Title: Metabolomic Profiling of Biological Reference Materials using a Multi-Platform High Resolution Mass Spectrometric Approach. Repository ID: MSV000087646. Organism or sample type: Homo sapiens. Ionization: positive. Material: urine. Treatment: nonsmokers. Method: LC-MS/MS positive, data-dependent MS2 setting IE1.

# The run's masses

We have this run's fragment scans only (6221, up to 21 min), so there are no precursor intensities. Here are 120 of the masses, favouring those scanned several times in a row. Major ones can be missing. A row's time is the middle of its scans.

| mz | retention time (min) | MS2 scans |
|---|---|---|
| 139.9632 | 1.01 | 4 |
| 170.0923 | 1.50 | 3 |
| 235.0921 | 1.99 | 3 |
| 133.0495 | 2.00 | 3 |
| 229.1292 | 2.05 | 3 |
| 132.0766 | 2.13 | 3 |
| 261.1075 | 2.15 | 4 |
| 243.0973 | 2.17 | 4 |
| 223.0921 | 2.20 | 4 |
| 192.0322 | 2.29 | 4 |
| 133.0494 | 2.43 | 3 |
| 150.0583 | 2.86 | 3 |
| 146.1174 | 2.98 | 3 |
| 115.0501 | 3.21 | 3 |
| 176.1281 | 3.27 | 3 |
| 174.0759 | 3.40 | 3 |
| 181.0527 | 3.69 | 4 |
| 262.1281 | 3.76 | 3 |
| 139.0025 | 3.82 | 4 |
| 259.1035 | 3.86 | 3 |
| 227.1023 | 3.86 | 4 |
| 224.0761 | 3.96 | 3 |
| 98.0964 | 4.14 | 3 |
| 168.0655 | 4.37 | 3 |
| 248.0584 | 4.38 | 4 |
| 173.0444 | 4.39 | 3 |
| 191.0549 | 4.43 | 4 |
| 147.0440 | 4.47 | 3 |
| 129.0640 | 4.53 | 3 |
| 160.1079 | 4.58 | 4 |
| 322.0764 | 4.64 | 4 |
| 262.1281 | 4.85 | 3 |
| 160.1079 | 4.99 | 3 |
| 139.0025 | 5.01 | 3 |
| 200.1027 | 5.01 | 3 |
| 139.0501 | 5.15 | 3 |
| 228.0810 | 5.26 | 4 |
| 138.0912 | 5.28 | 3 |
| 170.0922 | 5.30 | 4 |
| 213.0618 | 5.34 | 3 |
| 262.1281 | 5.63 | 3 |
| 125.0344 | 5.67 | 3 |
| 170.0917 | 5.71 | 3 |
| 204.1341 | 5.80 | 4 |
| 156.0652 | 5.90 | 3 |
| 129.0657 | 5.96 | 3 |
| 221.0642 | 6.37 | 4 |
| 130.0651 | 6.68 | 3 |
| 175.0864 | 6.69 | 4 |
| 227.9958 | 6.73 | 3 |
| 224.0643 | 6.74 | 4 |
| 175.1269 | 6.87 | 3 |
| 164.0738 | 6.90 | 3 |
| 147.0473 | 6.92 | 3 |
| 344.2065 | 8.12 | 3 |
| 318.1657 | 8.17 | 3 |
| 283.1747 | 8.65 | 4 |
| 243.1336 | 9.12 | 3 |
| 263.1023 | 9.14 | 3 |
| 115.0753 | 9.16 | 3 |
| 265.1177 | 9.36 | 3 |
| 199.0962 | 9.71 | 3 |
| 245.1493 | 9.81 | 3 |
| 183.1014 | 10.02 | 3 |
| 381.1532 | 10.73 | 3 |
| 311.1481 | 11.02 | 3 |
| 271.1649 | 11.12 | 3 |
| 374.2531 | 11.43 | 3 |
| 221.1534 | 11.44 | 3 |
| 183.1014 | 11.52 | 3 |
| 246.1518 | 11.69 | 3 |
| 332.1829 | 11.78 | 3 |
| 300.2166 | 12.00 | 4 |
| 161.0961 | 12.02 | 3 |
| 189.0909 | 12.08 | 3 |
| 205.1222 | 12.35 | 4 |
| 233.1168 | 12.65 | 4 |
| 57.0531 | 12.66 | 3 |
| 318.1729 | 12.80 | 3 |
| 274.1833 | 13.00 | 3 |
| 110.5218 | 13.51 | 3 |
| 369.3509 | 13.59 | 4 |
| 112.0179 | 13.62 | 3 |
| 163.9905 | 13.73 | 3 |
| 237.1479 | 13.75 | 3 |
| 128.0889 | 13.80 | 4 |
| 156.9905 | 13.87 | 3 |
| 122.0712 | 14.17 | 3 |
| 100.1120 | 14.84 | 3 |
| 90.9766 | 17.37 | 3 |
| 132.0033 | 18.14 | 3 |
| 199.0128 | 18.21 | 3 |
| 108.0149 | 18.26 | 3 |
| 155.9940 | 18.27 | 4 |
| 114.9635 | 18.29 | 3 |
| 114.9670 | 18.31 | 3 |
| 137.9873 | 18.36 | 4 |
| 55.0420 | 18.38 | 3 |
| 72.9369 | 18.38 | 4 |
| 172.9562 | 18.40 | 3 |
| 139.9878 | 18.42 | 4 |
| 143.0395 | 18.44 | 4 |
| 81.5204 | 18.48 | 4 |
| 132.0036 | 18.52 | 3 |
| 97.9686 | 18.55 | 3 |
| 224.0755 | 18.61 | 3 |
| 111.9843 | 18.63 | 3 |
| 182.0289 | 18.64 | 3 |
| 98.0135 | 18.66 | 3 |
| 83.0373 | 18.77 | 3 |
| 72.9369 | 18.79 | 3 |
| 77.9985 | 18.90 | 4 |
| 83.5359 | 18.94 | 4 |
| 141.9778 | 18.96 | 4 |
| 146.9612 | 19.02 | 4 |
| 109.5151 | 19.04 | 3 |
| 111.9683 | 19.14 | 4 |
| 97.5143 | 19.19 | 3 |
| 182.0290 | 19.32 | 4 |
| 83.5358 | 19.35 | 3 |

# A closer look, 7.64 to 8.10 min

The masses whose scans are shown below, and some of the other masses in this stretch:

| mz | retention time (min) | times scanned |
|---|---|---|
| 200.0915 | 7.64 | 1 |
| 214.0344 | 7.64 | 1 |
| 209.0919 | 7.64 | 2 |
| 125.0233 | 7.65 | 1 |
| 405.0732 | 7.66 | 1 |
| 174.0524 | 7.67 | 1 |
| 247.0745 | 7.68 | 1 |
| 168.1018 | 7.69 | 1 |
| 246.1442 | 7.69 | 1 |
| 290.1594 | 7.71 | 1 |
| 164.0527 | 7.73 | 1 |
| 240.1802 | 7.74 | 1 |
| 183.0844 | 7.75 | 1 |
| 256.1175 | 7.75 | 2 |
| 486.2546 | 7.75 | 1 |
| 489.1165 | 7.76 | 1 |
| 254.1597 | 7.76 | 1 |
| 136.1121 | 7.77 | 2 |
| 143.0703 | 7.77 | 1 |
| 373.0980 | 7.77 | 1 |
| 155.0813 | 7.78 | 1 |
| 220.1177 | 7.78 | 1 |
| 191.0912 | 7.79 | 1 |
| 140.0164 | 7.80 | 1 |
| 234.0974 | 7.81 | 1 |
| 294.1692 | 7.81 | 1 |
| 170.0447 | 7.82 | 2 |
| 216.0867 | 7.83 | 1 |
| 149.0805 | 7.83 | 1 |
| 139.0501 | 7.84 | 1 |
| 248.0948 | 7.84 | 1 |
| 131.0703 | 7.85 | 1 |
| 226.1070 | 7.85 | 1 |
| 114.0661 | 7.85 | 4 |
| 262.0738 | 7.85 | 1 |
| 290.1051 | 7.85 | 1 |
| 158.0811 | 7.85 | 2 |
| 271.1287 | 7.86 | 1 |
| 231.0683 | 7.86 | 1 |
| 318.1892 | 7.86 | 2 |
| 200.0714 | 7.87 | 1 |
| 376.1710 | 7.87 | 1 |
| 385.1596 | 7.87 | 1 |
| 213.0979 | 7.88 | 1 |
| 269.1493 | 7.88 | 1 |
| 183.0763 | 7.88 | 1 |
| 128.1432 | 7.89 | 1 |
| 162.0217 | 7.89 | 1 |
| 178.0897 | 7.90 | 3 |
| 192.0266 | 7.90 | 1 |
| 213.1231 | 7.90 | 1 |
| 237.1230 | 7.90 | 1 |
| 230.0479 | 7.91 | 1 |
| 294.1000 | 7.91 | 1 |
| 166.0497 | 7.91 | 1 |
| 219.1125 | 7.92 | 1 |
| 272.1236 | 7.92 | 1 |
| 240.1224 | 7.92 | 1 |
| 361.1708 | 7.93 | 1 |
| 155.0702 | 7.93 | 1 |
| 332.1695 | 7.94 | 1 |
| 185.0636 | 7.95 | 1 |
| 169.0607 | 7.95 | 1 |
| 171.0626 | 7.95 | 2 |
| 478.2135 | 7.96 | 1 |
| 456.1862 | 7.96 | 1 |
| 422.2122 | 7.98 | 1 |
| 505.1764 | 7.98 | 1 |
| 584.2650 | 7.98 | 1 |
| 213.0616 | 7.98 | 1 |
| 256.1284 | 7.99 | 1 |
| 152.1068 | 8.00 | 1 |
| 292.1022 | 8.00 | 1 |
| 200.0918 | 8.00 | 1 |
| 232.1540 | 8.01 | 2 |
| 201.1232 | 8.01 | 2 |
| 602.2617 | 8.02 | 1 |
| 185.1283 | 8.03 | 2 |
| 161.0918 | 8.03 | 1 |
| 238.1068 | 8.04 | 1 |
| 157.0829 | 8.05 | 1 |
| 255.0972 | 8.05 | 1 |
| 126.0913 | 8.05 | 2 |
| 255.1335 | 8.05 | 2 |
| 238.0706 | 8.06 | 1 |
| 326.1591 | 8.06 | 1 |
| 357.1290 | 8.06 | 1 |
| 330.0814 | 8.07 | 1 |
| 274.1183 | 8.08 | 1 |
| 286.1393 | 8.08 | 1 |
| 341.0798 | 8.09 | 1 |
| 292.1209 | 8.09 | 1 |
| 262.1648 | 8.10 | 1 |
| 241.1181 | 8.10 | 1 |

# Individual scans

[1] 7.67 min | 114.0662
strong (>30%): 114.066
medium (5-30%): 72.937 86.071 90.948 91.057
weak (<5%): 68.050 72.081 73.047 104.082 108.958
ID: Tentative composition C4H8N3O+. This spectrum alone may not be enough to confirm it.

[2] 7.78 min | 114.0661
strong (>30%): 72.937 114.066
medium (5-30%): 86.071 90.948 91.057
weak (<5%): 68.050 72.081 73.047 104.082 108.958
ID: Tentative composition C4H8N3O+. This spectrum alone may not be enough to confirm it.

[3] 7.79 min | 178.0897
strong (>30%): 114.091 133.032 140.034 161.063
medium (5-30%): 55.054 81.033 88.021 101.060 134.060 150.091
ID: Ranked ion formulas (unconfirmed): C7H16NO2S+, score 0.90. The first would be C7H15NO2S as [M+H]+. Assuming C7H16NO2S+: fragments: 161.063 C7H13O2S+, 133.032 C5H9O2S+, 114.091 C6H12NO+, 101.060 C5H9O2+, 88.021 C3H6NS+, 81.033 C5H5O+, 55.054 C4H7+. Mass differences fit NH3 to 161.063, C2H7N to 133.032.

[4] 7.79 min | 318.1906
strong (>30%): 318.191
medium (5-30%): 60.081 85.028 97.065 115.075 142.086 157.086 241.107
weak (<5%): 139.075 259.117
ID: Lipid: CAR 8:1;O2 (C15H27NO6, [M+H]+). The places of the oxygens and of any double bond are not determined.
Peaks: 60.081 C3H10N+; 85.028 C4H5O2+; 97.065 C6H9O+; 115.075 C6H11O2+; 139.075 C8H11O2+ (C7H17NO4 lost); 142.086 C7H12NO2+ (C8H16O4 lost); 157.086 C8H13O3+ (C7H15NO3 lost); 241.107 C12H17O5+; 259.117 C12H19O6+ (C3H9N lost); 318.191 precursor

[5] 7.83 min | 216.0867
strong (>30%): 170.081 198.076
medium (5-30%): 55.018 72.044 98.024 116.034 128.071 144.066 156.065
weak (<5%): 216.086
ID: The ion is C9H14NO5+. (p = 1.00). Class: Carboxylic acids and derivatives.
Peaks: 55.018 C3H3O+ (C6H11NO4 lost); 72.044 C3H6NO+ (C6H8O4 lost); 98.024 C4H4NO2+ (C5H10O3 lost); 116.034 C4H6NO3+ (C5H8O2 lost); 128.071 C6H10NO2+ (C3H4O3 lost); 144.066 C6H10NO3+ (C3H4O2 lost); 156.065 C7H10NO3+ (C2H4O2 lost); 170.081 C8H12NO3+ (CH2O2 lost); 198.076 C9H12NO4+ (H2O lost); 216.086 precursor

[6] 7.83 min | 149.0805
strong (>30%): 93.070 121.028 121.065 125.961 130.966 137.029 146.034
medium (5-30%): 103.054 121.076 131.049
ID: Tentative composition C6H13O4+.

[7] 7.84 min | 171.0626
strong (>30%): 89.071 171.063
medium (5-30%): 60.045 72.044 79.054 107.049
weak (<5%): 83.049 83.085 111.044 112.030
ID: Tentative composition C6H12NaO4+. Another ion of the same compound would help confirm this.

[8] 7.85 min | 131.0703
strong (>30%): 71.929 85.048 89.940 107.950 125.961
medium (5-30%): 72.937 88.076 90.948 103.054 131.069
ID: Reads as inorganic or metal-containing ion. (p = 0.80)

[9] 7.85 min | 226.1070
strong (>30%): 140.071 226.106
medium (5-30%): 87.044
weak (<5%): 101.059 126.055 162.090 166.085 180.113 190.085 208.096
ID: Likely formula C11H15NO4 ([M+H]+, ion C11H16NO4+). (p = 0.85).
Peaks: 87.044 C4H7O2+ (C7H9NO2 lost); 101.059 C5H9O2+ (C6H7NO2 lost); 126.055 C6H8NO2+ (C5H8O2 lost); 140.071 C7H10NO2+ (C4H6O2 lost); 208.096 C11H14NO3+ (H2O lost); 226.106 precursor

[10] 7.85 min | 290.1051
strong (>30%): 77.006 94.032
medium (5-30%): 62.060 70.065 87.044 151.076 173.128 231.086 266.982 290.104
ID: Ranked ion formulas (unconfirmed): C12H20NO5S+, score 0.39. By mass alone: 151.076 C9H11O2+, 87.044 C4H7O2+, 70.065 C4H8N+, 62.060 C2H8NO+.

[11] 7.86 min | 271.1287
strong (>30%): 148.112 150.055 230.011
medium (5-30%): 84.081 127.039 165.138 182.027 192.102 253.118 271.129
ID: Tentative composition C12H19N2O5+. (p = 0.66).
Peaks: 84.081 C5H10N+ (C7H9NO5 lost); 127.039 C6H7O3+ (C6H12N2O2 lost); 148.112 C10H14N+ (C2H5NO5 lost); 150.055 C8H8NO2+ (C4H11NO3 lost); 165.138 C10H17N2+ (C2H2O5 lost); 192.102 C11H14NO2+ (CH5NO3 lost); 253.118 C12H17N2O4+ (H2O lost); 271.129 precursor

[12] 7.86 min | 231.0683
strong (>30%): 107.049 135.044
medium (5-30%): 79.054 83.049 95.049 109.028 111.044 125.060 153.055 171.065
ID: Tentative composition C10H15O4S+. (p = 0.86).
Peaks: 79.054 C6H7+ (C4H8O4S lost); 83.049 C5H7O+ (C5H8O3S lost); 95.049 C6H7O+ (C4H8O3S lost); 107.049 C7H7O+ (C3H8O3S lost); 109.028 C6H5O2+ (C4H10O2S lost); 111.044 C6H7O2+ (C4H8O2S lost); 125.060 C7H9O2+ (C3H6O2S lost); 135.044 C8H7O2+; 153.055 C8H9O3+ (C2H6OS lost); 171.065 C8H11O4+ (C2H4S lost)

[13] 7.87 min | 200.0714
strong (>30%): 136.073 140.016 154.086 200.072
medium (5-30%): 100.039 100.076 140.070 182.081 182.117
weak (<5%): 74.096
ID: The ion is C7H15NNaO2S+. Another ion of the same compound would help confirm this.

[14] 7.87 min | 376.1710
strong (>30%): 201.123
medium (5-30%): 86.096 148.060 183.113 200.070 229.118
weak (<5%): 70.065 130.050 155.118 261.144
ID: Likely formula C15H25N3O8 ([M+H]+, ion C15H26N3O8+). (p = 0.98).
Peaks: 86.096 C5H12N+; 130.050 C5H8NO3+; 148.060 C5H10NO4+; 183.113 C9H15N2O2+ (C6H11NO6 lost); 200.070 C12H10NO2+; 201.123 C9H17N2O3+ (C6H9NO5 lost); 229.118 C10H17N2O4+ (C5H9NO4 lost)
Structure candidates for C15H25N3O8 [M+H]+, most likely first: Asp-Ile-Glu, CCC(C)C(NC(=O)C(N)CC(=O)O)C(=O)NC(CCC(=O)O)C(=O)O, p=11%; Asp-Leu-Glu, CC(C)CC(NC(=O)C(N)CC(=O)O)C(=O)NC(CCC(=O)O)C(=O)O, p=9%; CC(C)CC(NC(=O)CC(N)C(=O)O)C(=O)NC(CCC(=O)O)C(=O)O (in silico), p=4%; not listed, p=76%

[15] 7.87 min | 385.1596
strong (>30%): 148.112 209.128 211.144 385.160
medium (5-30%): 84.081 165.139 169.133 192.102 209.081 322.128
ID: Tentative composition C17H25N2O8+. Another ion of the same compound would help confirm this. (p = 0.53).
Peaks: 84.081 C5H10N+; 148.112 C10H14N+; 165.139 C10H17N2+; 169.133 C9H17N2O+; 192.102 C11H14NO2+ (C6H11NO6 lost); 209.081 C11H13O4+ (C6H12N2O4 lost); 209.128 C11H17N2O2+ (C6H8O6 lost); 211.144 C11H19N2O2+ (C6H6O6 lost); 322.128 C16H20NO6+ (CH5NO2 lost); 385.160 precursor

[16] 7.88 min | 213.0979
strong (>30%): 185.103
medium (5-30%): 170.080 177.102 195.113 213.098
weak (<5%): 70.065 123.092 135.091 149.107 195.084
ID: [M+H]+ of C8H12N4O3; best candidate, uncertain: CN(C=O)c1c(N)n(C)c(=O)n(C)c1=O. (p = 0.69). Class: Diazines.
Peaks: 170.080 C6H10N4O2+•; 185.103 C7H13N4O2+ (CO lost); 213.098 precursor
Structure candidates for C8H12N4O3 [M+H]+, most likely first: CN(C=O)c1c(N)n(C)c(=O)n(C)c1=O, p=69%; not listed, p=31%

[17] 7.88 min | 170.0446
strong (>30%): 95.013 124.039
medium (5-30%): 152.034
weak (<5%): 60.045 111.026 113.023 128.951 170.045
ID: N-(2-furoyl)glycine, O=C(O)CNC(=O)c1ccco1; C7H7NO4, [M+H]+. No standard was run. (p = 0.95). Class: Carboxylic acids and derivatives.
Peaks: 95.013 C5H3O2+ (piece *C(=O)c1ccco1); 124.039 C6H6NO2+ (CH2O2 lost); 152.034 C7H6NO3+ (H2O lost); 170.045 precursor
Structure candidates for C7H7NO4 [M+H]+, most likely first: N-(2-furoyl)glycine, O=C(O)CNC(=O)c1ccco1, p=95%; not listed, p=5%

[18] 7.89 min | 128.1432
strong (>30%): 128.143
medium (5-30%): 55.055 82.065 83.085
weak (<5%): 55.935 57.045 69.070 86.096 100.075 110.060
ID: Likely formula C8H17N ([M+H]+, ion C8H18N+). (p = 0.81). Class: Organonitrogen compounds. This scan alone may not settle the call.
Peaks: 55.055 C4H7+ (C4H11N lost); 69.070 C5H9+ (C3H9N lost); 83.085 C6H11+ (C2H7N lost); 86.096 C5H12N+ (C3H6 lost); 128.143 precursor
Structure candidates for C8H17N [M+H]+, most likely first: N-Ethylcyclohexylamine, CCNC1CCCCC1, p=8%; N,N-Dimethylcyclohexanamine, CN(C)C1CCCCC1, p=7%; not listed, p=85%

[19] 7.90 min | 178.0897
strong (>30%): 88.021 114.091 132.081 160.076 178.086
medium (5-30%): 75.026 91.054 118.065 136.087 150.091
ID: By mass alone: 114.091 C6H12NO+.

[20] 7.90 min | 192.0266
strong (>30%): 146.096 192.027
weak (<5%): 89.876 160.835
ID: Appears at about the same time as scan 17, and the two masses fit one molecule, C7H7NO4, as [M+H]+ there and [M+Na]+ here. The ion is then C7H7NNaO4+.

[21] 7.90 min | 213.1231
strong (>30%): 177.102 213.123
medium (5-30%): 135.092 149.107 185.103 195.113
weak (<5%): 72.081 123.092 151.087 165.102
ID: Likely formula C10H16N2O3 ([M+H]+, ion C10H17N2O3+). (p = 0.98). Class: Diazines.
Peaks: 72.081 C4H10N+ (C6H7NO3 lost); 123.092 C7H11N2+ (C3H6O3 lost); 135.092 C8H11N2+ (C2H6O3 lost); 149.107 C9H13N2+ (CH2O2 + H2O lost); 151.087 C8H11N2O+ (C2H6O2 lost); 165.102 C9H13N2O+ (CH4O2 lost); 177.102 C10H13N2O+ (2 H2O lost); 195.113 C10H15N2O2+ (H2O lost); 213.123 precursor
Structure candidates for C10H16N2O3 [M+H]+, most likely first: Cc1cnc(C)c(CC(O)C(O)CO)n1 (in silico), p=8%; 4-(5,6-dimethylpyrazin-2-yl)butane-1,2,3-triol, Cc1ncc(CC(O)C(O)CO)nc1C, p=7%; Cc1cnc(CC(O)C(O)CO)c(C)n1 (in silico), p=4%; not listed, p=81%

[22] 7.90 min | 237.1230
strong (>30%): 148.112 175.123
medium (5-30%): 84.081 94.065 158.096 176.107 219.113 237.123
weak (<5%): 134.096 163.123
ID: The ion is C12H17N2O3+. (p = 1.00).
Peaks: 84.081 C5H10N+ (C7H7NO3 lost); 94.065 C6H8N+ (C6H9NO3 lost); 148.112 C10H14N+ (C2H3NO3 lost); 158.096 C11H12N+ (CH5NO3 lost); 175.123 C11H15N2+ (CH2O3 lost); 176.107 C11H14NO+ (CH3NO2 lost); 219.113 C12H15N2O2+ (H2O lost); 237.123 precursor
Structure candidates for C12H18N2O4 [M+H-H2O]+, most likely first: pyrraline, NC(CCCCn1c(C=O)ccc1CO)C(=O)O, p=25%; not listed, p=75%

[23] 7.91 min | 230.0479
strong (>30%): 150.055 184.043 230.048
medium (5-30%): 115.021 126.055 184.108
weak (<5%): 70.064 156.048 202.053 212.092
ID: The ion is C9H12NO4S+. (p = 1.00). Class: Carboxylic acids and derivatives.
Peaks: 115.021 C5H7OS+ (C4H5NO3 lost); 126.055 C6H8NO2+ (C3H4O2S lost); 150.055 C8H8NO2+ (CH4O2S lost); 184.043 C8H10NO2S+ (CH2O2 lost); 202.053 C8H12NO3S+ (CO lost); 230.048 precursor

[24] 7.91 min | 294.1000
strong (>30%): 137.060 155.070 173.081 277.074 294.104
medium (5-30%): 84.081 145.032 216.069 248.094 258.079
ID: Ranked ion formulas (unconfirmed): C11H20NO6S+, score 0.70. The first would be C11H19NO6S as [M+H]+. Assuming C11H20NO6S+: fragment formulas: 277.074 C11H17O6S+, 258.079 C11H16NO4S+, 216.069 C9H14NO3S+, 173.081 C8H13O4+, 155.070 C8H11O3+, 145.032 C6H9O2S+, 137.060 C8H9O2+, 84.081 C5H10N+. Mass differences fit NH3 to 277.074, 2 H2O to 258.079.

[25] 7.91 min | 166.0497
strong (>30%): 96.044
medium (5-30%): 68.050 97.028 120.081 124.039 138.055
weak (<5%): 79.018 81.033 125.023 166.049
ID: The ion is C8H8NO3+. (p = 0.99).
Peaks: 68.050 C4H6N+ (C4H2O3 lost); 81.033 C5H5O+ (C3H3NO2 lost); 96.044 C5H6NO+ (C3H2O2 lost); 97.028 C5H5O2+ (C3H3NO lost); 124.039 C6H6NO2+ (C2H2O lost); 138.055 C7H8NO2+ (CO lost); 166.049 precursor

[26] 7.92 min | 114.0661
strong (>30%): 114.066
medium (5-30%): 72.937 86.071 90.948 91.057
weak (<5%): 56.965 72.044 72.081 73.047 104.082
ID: Tentative composition C4H8N3O+. This spectrum alone may not be enough to confirm it.

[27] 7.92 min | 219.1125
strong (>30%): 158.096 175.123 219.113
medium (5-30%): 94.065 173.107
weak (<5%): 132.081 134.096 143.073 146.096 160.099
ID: The ion is C12H15N2O2+. Possibly formed in the source. (p = 0.99).
Peaks: 94.065 C6H8N+ (C6H7NO2 lost); 158.096 C11H12N+ (CH3NO2 lost); 173.107 C11H13N2+ (CH2O2 lost); 175.123 C11H15N2+ (CO2 lost); 219.113 precursor

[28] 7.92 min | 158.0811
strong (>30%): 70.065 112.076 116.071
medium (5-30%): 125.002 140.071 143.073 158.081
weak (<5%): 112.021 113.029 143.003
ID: Likely N-acetylproline, CC(=O)N1CCCC1C(=O)O (C7H11NO3, [M+H]+). (p = 0.81). Class: Carboxylic acids and derivatives.
Peaks: 70.065 C4H8N+ pyrrolinium (proline/pyrrolidine immonium); 112.076 C6H10NO+ (CH2O2 lost); 116.071 C5H10NO2+ (C2H2O lost); 140.071 C7H10NO2+ (H2O lost); 158.081 precursor
Structure candidates for C7H11NO3 [M+H]+, most likely first: N-acetylproline, CC(=O)N1CCCC1C(=O)O, p=81%; not listed, p=19%

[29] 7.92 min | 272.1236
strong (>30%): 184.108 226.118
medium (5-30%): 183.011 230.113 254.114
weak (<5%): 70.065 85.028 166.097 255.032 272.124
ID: Likely formula C11H17N3O5 ([M+H]+, ion C11H18N3O5+). (p = 0.98). Class: Carboxylic acids and derivatives.
Peaks: 184.108 C8H14N3O2+ (C3H4O3 lost); 226.118 C10H16N3O3+ (CH2O2 lost); 230.113 C9H16N3O4+ (C2H2O lost); 254.114 C11H16N3O4+ (H2O lost); 272.124 precursor

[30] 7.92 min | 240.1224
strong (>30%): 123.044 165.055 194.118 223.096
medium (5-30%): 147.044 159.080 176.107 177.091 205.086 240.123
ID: The ion is C12H18NO4+. (p = 1.00). Class: Carboxylic acids and derivatives.
Peaks: 123.044 C7H7O2+ (C5H11NO2 lost); 147.044 C9H7O2+; 159.080 C11H11O+; 165.055 C9H9O3+ (C3H9NO lost); 176.107 C11H14NO+ (CH2O2 + H2O lost); 177.091 C11H13O2+ (CH5NO2 lost); 194.118 C11H16NO2+ (CH2O2 lost); 205.086 C12H13O3+ (H2O + NH3 lost); 223.096 C12H15O4+ (NH3 lost); 240.123 precursor

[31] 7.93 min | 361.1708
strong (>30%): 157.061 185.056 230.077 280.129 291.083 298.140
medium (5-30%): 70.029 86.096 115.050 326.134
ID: Likely formula C14H24N4O7 ([M+H]+, ion C14H25N4O7+). (p = 0.94).
Peaks: 70.029 C3H4NO+; 86.096 C5H12N+; 115.050 C4H7N2O2+; 157.061 C6H9N2O3+; 185.056 C7H9N2O4+ (C7H16N2O3 lost); 230.077 C8H12N3O5+ (C6H13NO2 lost); 280.129 C13H18N3O4+; 298.140 C13H20N3O5+ (CH5NO2 lost); 326.134 C14H20N3O6+ (H2O + NH3 lost)

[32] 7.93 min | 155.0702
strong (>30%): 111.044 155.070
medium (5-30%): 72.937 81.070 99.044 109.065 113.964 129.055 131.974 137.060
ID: The ion is C8H11O3+. (p = 1.00).
Peaks: 81.070 C6H9+ (C2H2O3 lost); 99.044 C5H7O2+ (C3H4O lost); 109.065 C7H9O+ (CH2O2 lost); 111.044 C6H7O2+ (C2H4O lost); 129.055 C6H9O3+ (C2H2 lost); 137.060 C8H9O2+ (H2O lost); 155.070 precursor

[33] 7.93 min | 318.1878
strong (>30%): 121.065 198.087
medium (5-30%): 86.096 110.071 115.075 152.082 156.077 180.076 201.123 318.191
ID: By mass alone: 121.065 C8H9O+, 115.075 C6H11O2+, 110.071 C5H8N3+, 86.096 C5H12N+.

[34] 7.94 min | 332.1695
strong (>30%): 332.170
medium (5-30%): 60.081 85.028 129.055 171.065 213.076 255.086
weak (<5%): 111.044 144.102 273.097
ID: Probably CAR 8:2;O3, C15H25NO7, as [M+H]+. (p = 0.75).
Peaks: 60.081 C3H10N+; 85.028 C4H5O2+; 111.044 C6H7O2+; 129.055 C6H9O3+; 144.102 C7H14NO2+ (C8H12O5 lost); 171.065 C8H11O4+ (C7H15NO3 lost); 213.076 C10H13O5+ (C5H13NO2 lost); 255.086 C12H15O6+; 273.097 C12H17O7+ (C3H9N lost); 332.170 precursor

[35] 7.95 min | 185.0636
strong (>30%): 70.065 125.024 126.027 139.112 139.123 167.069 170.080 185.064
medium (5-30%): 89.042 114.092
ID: Not annotated.

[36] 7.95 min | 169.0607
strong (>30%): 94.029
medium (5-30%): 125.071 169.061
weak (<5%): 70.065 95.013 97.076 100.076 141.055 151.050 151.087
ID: Likely formula C7H8N2O3 ([M+H]+, ion C7H9N2O3+). (p = 0.93).
Peaks: 70.065 C4H8N+ (C3HNO3 lost); 94.029 C5H4NO+ (C2H5NO2 lost); 125.071 C6H9N2O+ (CO2 lost); 169.061 precursor
Structure candidates for C7H8N2O3 [M+H]+, most likely first: 2-(1H-pyrrole-2-carbonylamino)acetic acid, O=C(O)CNC(=O)c1ccc[nH]1, p=20%; not listed, p=80%

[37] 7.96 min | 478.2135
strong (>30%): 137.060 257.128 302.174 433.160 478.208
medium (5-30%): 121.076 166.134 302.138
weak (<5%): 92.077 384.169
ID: By mass alone: 166.134 C9H16N3+, 137.060 C8H9O2+, 121.076 C7H9N2+.

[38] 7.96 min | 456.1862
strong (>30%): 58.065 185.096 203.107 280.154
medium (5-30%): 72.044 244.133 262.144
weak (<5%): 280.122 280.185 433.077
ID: Tentative composition C21H30NO10+. (p = 0.77).
Peaks: 58.065 C3H8N+; 72.044 C3H6NO+; 185.096 C13H13O+; 203.107 C13H15O2+; 244.133 C15H18NO2+; 262.144 C15H20NO3+ (C6H10O7 lost); 280.154 C15H22NO4+ (C6H8O6 lost)

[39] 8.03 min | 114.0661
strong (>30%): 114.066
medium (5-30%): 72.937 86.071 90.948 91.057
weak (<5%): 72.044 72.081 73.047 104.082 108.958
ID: Tentative composition C4H8N3O+. This spectrum alone may not be enough to confirm it.

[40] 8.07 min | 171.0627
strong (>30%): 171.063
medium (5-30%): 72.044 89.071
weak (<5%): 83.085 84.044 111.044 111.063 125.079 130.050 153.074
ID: Tentative composition C6H12NaO4+.

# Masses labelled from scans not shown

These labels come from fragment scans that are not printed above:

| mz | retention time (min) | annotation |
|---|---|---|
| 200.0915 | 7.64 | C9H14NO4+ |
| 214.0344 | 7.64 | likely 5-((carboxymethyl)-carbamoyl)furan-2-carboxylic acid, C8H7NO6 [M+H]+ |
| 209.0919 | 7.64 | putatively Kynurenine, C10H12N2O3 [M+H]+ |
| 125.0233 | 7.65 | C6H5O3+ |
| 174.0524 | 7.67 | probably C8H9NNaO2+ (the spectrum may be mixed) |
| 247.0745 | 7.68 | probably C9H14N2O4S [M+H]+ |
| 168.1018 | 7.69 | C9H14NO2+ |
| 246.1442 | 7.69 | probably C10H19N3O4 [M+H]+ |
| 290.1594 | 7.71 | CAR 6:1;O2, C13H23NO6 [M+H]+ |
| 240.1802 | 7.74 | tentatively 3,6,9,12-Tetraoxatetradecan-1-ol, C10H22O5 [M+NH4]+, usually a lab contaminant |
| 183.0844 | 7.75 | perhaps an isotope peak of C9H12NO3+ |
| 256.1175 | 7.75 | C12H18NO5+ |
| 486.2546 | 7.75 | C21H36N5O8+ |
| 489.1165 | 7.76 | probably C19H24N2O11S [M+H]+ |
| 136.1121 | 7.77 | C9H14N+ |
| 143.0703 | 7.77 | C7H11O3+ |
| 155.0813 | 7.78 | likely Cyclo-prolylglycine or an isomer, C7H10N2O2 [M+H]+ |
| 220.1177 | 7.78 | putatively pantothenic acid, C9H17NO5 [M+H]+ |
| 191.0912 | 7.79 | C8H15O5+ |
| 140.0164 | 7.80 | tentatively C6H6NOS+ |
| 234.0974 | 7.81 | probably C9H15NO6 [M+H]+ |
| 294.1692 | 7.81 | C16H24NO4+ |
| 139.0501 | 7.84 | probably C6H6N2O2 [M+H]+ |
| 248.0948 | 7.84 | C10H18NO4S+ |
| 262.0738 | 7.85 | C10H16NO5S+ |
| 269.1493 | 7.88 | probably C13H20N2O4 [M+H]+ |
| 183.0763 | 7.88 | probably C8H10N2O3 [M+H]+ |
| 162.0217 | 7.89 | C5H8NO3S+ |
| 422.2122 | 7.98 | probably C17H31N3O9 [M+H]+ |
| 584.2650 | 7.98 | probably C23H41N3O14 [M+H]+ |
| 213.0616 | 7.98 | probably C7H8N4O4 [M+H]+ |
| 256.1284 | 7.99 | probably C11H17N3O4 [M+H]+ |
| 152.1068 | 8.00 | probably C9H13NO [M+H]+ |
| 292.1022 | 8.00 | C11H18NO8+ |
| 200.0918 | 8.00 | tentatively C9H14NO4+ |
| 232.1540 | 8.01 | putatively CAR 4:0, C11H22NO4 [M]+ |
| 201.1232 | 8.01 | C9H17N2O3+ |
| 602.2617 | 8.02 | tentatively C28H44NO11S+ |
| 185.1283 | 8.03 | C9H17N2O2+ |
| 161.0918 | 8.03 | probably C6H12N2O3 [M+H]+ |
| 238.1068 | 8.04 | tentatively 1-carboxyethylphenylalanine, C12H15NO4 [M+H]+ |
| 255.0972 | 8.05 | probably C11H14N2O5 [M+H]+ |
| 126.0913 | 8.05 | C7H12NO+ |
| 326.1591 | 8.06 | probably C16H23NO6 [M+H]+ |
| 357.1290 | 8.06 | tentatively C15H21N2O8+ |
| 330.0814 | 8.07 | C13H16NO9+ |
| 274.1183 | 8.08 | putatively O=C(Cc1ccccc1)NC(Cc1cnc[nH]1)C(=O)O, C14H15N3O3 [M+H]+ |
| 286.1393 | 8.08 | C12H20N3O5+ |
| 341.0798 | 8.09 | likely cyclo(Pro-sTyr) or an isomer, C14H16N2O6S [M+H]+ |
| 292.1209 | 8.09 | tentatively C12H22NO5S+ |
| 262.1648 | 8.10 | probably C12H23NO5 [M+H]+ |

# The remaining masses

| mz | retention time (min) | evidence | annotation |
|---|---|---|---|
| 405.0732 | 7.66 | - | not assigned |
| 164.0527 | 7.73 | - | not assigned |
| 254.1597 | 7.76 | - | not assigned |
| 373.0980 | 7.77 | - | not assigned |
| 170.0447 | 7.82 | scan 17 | N-(2-furoyl)glycine, C7H7NO4 [M+H]+ |
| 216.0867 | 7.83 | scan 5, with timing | probably [M+H-H2O]+ of the molecule that gives 234.0974 (C9H15NO6) |
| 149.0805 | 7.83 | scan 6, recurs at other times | tentatively C6H13O4+ (perhaps background, or a peak's tail) |
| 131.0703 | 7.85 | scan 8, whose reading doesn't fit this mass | not assigned |
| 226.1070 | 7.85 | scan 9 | probably C11H15NO4 [M+H]+ |
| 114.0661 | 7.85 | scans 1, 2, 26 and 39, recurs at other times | tentatively C4H8N3O+ (perhaps background, or a peak's tail) |
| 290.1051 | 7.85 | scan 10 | not assigned |
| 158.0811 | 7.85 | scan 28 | likely N-acetylproline, C7H11NO3 [M+H]+ |
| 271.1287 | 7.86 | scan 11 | tentatively C12H19N2O5+ |
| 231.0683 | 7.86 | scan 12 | tentatively C10H15O4S+ |
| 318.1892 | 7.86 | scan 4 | CAR 8:1;O2, C15H27NO6 [M+H]+ |
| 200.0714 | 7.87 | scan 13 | probably C7H15NNaO2S+ |
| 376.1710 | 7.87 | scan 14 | probably C15H25N3O8 [M+H]+ |
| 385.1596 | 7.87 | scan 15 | tentatively C17H25N2O8+ |
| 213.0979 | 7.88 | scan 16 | tentatively CN(C=O)c1c(N)n(C)c(=O)n(C)c1=O, C8H12N4O3 [M+H]+ |
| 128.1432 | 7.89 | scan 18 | probably C8H17N [M+H]+ |
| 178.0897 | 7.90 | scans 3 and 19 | not assigned |
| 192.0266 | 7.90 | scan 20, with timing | probably [M+Na]+ of the molecule that gives 170.0447 (N-(2-furoyl)glycine) |
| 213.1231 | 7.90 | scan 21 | probably C10H16N2O3 [M+H]+ |
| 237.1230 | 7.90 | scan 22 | C12H17N2O3+ |
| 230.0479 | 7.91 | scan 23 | C9H12NO4S+ |
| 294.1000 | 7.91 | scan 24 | not assigned |
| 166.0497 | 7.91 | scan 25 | C8H8NO3+ |
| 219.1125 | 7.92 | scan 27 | C12H15N2O2+ |
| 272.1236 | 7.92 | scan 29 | probably C11H17N3O5 [M+H]+ |
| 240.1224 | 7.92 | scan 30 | C12H18NO4+ |
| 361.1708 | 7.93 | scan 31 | probably C14H24N4O7 [M+H]+ |
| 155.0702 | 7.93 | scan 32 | C8H11O3+ |
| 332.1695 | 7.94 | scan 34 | likely CAR 8:2;O3, C15H25NO7 [M+H]+ |
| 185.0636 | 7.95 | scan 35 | not assigned |
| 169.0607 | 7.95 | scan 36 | probably C7H8N2O3 [M+H]+ |
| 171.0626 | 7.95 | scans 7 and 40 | tentatively C6H12NaO4+ |
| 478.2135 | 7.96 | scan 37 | not assigned |
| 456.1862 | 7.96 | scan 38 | tentatively C21H30NO10+ |
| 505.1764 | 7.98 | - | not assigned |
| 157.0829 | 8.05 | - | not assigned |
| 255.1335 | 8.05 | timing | probably [M+NH4]+ of the molecule that gives 238.1068 (tentatively 1-carboxyethylphenylalanine) |
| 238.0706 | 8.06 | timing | probably [M+H-NH3]+ of the molecule that gives 255.0972 (C11H14N2O5) |
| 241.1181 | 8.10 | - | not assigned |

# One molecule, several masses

- At 7.81 min, 2 masses probably come from one molecule, C9H15NO6: 234.0974 [M+H]+ and 216.0867 [M+H-H2O]+.
- At 7.82 min, 2 masses probably come from one molecule, N-(2-furoyl)glycine (C7H7NO4): 170.0447 [M+H]+ and 192.0266 [M+Na]+.
- At 8.04 min, 2 masses probably come from one molecule, tentatively 1-carboxyethylphenylalanine (C12H15NO4): 238.1068 [M+H]+ and 255.1335 [M+NH4]+.
- At 8.05 min, 2 masses probably come from one molecule, C11H14N2O5: 255.0972 [M+H]+ and 238.0706 [M+H-NH3]+.